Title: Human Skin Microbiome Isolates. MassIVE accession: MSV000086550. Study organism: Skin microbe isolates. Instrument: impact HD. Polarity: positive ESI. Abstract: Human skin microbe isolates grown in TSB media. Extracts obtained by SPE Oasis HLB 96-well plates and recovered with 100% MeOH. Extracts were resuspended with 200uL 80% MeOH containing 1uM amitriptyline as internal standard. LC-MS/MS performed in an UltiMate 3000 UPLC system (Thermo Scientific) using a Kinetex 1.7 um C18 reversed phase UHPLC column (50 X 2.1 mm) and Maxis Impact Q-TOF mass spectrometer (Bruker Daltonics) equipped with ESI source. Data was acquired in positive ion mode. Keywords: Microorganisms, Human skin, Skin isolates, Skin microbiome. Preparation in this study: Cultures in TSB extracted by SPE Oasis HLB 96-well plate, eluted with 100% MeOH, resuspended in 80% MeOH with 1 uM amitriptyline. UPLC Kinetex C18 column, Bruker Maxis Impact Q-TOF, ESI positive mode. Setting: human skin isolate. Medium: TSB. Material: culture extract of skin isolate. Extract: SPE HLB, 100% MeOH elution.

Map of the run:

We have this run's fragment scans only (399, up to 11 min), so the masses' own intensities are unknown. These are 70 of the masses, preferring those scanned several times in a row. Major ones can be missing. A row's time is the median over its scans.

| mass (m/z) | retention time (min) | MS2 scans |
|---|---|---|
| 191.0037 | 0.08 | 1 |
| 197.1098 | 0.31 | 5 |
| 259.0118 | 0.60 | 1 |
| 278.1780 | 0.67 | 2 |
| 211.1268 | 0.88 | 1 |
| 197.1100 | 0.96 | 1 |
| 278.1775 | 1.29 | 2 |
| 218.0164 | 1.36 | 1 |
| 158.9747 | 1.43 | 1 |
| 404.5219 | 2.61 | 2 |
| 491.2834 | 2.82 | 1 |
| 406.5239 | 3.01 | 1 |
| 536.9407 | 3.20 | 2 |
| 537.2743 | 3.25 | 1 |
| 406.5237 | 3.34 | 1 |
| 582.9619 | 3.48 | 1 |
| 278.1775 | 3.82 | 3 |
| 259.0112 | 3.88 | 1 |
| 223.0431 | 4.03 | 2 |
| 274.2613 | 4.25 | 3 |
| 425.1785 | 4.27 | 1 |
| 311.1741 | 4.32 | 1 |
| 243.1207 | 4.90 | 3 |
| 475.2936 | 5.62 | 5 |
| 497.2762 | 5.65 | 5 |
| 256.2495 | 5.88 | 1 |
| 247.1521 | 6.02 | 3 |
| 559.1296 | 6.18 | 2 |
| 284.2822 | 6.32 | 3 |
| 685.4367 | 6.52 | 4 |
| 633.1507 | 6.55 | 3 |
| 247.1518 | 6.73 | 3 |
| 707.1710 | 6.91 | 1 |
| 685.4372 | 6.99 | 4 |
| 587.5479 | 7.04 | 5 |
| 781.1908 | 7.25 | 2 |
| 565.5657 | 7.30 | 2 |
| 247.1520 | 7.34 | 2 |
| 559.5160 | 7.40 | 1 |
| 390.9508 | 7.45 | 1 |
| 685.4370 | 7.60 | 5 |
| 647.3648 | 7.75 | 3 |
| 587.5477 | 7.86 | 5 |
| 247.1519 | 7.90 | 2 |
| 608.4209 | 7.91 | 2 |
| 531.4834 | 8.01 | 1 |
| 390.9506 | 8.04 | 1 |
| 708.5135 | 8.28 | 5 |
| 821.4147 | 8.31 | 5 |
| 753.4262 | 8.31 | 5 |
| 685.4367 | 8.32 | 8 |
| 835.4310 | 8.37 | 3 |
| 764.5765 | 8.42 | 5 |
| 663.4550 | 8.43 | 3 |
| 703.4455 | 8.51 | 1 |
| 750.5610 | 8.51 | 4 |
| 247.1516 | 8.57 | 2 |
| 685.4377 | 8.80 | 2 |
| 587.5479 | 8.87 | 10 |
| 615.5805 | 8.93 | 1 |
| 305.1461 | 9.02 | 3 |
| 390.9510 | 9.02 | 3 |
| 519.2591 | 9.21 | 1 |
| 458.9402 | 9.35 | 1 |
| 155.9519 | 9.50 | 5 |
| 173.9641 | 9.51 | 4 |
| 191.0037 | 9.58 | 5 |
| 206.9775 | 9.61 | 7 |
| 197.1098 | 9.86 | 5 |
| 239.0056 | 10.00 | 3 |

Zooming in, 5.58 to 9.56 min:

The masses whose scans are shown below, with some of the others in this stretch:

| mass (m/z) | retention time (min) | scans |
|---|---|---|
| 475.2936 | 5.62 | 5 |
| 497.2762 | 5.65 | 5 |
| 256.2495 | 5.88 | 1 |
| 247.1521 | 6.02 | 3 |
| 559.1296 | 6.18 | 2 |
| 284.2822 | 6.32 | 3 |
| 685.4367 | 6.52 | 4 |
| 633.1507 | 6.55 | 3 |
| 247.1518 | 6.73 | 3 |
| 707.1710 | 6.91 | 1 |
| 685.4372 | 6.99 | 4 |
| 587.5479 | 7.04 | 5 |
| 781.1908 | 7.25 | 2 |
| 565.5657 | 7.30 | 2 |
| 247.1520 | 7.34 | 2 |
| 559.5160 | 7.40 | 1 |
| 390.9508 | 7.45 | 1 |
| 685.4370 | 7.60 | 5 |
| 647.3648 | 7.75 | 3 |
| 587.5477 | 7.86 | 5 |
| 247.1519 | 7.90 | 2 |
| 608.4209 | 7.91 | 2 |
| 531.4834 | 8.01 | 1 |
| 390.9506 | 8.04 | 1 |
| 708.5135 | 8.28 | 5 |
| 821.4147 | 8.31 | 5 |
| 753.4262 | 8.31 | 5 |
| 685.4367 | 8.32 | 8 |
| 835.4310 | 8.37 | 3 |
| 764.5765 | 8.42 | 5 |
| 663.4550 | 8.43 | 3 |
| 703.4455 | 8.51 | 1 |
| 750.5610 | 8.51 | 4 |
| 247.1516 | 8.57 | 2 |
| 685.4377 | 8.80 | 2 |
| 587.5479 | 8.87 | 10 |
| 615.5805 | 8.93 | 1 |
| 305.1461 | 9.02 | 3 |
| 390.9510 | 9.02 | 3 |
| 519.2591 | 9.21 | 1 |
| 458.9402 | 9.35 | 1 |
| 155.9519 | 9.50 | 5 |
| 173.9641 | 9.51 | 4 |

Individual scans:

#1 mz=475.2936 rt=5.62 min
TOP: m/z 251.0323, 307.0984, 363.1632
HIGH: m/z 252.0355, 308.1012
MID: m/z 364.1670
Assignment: Tentative composition C26H35N8O+. This ion alone may not settle the call. Some main peaks are unassigned, so the spectrum may be mixed.

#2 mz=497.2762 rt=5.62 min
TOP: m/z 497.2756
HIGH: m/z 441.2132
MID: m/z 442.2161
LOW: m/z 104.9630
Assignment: Tentative composition C26H34N8NaO+. This scan alone may not settle the call. (p = 0.78).
Assigned peaks:
  m/z 441.2132 C22H26N8NaO+ (loss of C4H8)
  m/z 497.2756 precursor

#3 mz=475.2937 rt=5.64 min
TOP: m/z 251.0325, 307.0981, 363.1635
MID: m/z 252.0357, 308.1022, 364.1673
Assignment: Tentative composition C26H35N8O+. This ion alone may not settle the call. Some main peaks are unassigned, so the spectrum may be mixed.

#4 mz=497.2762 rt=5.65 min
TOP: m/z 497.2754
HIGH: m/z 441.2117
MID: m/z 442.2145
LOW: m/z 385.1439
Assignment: Tentative composition C26H34N8NaO+. This scan alone may not settle the call. (p = 0.78).
Assigned peaks:
  m/z 441.2117 C22H26N8NaO+ (loss of C4H8)
  m/z 497.2754 precursor

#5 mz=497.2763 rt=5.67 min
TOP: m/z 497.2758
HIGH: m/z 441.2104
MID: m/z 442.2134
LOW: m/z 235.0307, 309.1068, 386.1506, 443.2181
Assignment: Tentative composition C26H34N8NaO+. This scan alone may not settle the call.

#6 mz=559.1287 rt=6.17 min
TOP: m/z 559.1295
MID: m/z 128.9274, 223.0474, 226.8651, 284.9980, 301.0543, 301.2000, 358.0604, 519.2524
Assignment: Tentative composition C26H25ClN6NaO3S+. This scan alone may not settle the call.

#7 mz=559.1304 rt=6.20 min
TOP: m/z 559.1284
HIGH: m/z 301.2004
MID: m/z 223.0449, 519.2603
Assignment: Tentative composition C26H25ClN6NaO3S+. This scan alone may not settle the call.

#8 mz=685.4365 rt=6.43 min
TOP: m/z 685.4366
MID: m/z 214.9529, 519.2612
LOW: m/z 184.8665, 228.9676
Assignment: Tentative composition C42H63NaO4P+. This scan alone may not settle the call.

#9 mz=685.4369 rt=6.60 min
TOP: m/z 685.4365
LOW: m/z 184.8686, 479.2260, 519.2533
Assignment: Tentative composition C42H63NaO4P+. This scan alone may not settle the call.

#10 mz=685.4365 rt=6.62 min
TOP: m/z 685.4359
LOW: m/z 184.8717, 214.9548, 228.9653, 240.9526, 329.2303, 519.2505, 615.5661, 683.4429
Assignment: Tentative composition C42H63NaO4P+. This scan alone may not settle the call.

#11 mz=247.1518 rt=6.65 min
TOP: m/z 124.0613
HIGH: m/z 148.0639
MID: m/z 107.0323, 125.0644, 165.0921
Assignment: Unknown.

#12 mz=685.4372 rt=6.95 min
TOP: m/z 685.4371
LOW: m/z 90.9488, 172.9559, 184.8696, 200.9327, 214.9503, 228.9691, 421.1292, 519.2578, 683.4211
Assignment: Ion formula C42H63NaO4P+; adduct and structure open. This ion alone may not settle the call.

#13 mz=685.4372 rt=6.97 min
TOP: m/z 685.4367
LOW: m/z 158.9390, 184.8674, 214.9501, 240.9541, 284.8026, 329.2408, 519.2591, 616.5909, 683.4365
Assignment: Ion formula C42H63NaO4P+; adduct and structure open. This ion alone may not settle the call.

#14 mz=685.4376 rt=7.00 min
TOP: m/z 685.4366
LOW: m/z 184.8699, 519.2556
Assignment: Ion formula C42H63NaO4P+; adduct and structure open. This ion alone may not settle the call.

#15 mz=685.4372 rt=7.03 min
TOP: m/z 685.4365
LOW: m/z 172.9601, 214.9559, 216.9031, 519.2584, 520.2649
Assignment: Ion formula C42H63NaO4P+; adduct and structure open. This ion alone may not settle the call.

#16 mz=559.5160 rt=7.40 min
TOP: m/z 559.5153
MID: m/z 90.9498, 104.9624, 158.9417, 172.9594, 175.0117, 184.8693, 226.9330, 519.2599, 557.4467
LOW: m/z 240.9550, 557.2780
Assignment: Reads as inorganic or metal-containing ion. (p = 0.80)

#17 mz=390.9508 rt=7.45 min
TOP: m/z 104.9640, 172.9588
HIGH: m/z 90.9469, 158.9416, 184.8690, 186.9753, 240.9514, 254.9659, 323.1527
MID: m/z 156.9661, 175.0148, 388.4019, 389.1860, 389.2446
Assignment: Reads as inorganic or metal-containing ion. (p = 0.80)

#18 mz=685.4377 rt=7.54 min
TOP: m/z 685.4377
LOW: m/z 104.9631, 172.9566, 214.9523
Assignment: Tentative composition C42H63NaO4P+. This ion alone may not settle the call.

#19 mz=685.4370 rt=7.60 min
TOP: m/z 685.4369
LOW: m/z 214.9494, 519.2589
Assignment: Tentative composition C42H63NaO4P+. This ion alone may not settle the call.

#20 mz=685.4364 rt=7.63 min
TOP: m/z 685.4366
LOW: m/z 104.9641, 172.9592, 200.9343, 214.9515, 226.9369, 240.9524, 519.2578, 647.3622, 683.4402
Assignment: Ion formula C42H63NaO4P+; adduct and structure open. This ion alone may not settle the call.

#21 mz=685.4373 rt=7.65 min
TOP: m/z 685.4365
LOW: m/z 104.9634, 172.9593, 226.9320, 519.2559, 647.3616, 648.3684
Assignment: Ion formula C42H63NaO4P+; adduct and structure open. This ion alone may not settle the call.

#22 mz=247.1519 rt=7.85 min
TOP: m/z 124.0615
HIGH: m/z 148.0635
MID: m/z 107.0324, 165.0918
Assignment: Not annotated.

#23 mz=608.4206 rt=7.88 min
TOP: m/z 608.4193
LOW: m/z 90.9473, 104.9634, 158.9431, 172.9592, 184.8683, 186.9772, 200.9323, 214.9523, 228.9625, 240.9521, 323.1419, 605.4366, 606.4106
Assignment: Tentative composition C31H64NO6P2+. This scan alone may not settle the call.

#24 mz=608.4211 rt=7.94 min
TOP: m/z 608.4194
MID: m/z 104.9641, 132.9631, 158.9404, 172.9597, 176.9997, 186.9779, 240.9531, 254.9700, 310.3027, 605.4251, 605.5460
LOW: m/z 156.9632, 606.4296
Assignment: Tentative composition C31H64NO6P2+. This scan alone may not settle the call.

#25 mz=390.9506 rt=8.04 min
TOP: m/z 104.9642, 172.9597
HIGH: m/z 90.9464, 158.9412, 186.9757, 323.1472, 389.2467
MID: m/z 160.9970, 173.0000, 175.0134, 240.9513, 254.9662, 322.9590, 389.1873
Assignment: Reads as inorganic or metal-containing ion. (p = 0.80)

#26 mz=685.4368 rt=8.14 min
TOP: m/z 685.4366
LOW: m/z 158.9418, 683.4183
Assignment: Ion formula C42H63NaO4P+; adduct and structure open. This ion alone may not settle the call.

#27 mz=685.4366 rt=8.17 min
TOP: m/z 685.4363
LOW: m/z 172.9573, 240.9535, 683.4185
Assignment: Ion formula C42H63NaO4P+; adduct and structure open. This ion alone may not settle the call.

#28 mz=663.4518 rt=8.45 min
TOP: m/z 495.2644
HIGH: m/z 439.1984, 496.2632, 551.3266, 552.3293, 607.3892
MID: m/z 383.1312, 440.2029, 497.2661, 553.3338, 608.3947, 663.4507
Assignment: Likely Tris(2,4-di-tert-butylphenyl)phosphate, CC(C)(C)c1ccc(OP(=O)(Oc2ccc(C(C)(C)C)cc2C(C)(C)C)Oc2ccc(C(C)(C)C)cc2C(C)(C)C)c(C(C)(C)C)c1 (C42H63O4P, [M+H]+). (p = 0.84).
Assigned peaks:
  m/z 495.2644 C30H40O4P+
  m/z 551.3266 C34H48O4P+
  m/z 607.3892 C38H56O4P+ (loss of C4H8)
  m/z 663.4507 precursor
Possible structures for C42H63O4P [M+H]+ (probability):
  Tris(2,4-di-tert-butylphenyl)phosphate, CC(C)(C)c1ccc(OP(=O)(Oc2ccc(C(C)(C)C)cc2C(C)(C)C)Oc2ccc(C(C)(C)C)cc2C(C)(C)C)c(C(C)(C)C)c1 0.84
  none of these 0.16

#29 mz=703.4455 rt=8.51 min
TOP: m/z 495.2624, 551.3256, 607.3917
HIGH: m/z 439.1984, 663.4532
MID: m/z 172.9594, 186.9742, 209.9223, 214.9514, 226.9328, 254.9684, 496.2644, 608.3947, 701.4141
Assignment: Tentative composition C42H65NaO5P+. (p = 0.87).
Assigned peaks:
  m/z 495.2624 C28H41NaO4P+
  m/z 551.3256 C32H49NaO4P+
  m/z 607.3917 C38H56O4P+ (loss of C4H9NaO)

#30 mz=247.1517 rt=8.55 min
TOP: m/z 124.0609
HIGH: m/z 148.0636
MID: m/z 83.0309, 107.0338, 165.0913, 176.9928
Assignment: Unassigned.

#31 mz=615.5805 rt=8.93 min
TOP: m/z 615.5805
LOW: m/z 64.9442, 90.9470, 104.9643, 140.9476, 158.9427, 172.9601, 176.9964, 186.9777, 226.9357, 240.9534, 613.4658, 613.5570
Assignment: Reads as inorganic or metal-containing ion. (p = 0.80)

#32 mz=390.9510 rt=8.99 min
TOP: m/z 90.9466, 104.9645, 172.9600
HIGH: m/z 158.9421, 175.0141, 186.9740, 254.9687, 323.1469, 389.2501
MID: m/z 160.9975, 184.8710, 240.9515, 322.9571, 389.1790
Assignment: Reads as inorganic or metal-containing ion. (p = 0.80)

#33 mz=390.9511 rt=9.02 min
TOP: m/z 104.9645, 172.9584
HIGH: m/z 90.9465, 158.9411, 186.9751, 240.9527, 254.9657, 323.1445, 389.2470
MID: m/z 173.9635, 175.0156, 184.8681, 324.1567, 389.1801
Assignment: Reads as inorganic or metal-containing ion. (p = 0.80)

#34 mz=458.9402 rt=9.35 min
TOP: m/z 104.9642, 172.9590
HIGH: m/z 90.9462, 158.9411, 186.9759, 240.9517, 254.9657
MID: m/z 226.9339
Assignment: Reads as inorganic or metal-containing ion. (p = 0.80)

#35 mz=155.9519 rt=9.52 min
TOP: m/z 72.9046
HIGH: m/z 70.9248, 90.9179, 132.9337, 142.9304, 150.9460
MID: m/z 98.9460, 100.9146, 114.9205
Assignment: Reads as inorganic or metal-containing ion. (p = 0.80)

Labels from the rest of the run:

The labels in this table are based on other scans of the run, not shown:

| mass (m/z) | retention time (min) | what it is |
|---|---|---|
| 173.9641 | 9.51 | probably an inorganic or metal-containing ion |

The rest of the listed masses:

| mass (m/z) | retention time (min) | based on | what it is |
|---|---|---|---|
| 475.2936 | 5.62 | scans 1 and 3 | tentatively C26H35N8O+ (the spectrum may be mixed) |
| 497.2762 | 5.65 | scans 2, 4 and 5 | tentatively C26H34N8NaO+ |
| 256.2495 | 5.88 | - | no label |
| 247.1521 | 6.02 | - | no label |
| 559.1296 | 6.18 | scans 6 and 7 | tentatively C26H25ClN6NaO3S+ |
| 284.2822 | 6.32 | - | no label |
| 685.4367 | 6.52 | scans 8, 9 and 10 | tentatively C42H63NaO4P+ |
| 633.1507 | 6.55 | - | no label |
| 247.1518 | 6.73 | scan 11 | no label |
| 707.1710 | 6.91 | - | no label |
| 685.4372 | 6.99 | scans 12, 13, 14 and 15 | probably C42H63NaO4P+ |
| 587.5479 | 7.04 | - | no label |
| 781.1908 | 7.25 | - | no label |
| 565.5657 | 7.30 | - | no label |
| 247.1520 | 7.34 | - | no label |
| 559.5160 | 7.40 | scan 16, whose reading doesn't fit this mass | no label |
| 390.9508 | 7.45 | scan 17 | probably an inorganic or metal-containing ion |
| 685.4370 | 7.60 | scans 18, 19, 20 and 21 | tentatively C42H63NaO4P+ |
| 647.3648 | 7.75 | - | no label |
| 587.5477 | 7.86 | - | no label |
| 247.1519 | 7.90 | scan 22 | no label |
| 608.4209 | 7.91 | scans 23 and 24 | tentatively C31H64NO6P2+ |
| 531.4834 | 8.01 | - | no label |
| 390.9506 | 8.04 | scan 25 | probably an inorganic or metal-containing ion |
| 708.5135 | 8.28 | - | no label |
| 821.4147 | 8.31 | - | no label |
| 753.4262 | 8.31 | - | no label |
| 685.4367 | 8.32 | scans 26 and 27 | probably C42H63NaO4P+ |
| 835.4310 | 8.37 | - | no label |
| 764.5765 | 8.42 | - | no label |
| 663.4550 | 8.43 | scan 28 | likely Tris(2,4-di-tert-butylphenyl)phosphate, C42H63O4P [M+H]+, usually a lab contaminant |
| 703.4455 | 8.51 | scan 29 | tentatively C42H65NaO5P+ |
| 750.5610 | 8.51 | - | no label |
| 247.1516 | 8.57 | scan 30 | no label |
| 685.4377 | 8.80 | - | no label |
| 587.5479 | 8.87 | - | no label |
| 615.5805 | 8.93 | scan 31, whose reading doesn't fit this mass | no label |
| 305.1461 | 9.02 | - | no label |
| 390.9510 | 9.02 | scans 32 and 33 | probably an inorganic or metal-containing ion |
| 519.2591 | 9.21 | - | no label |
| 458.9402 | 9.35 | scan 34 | probably an inorganic or metal-containing ion |
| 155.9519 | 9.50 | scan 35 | probably an inorganic or metal-containing ion |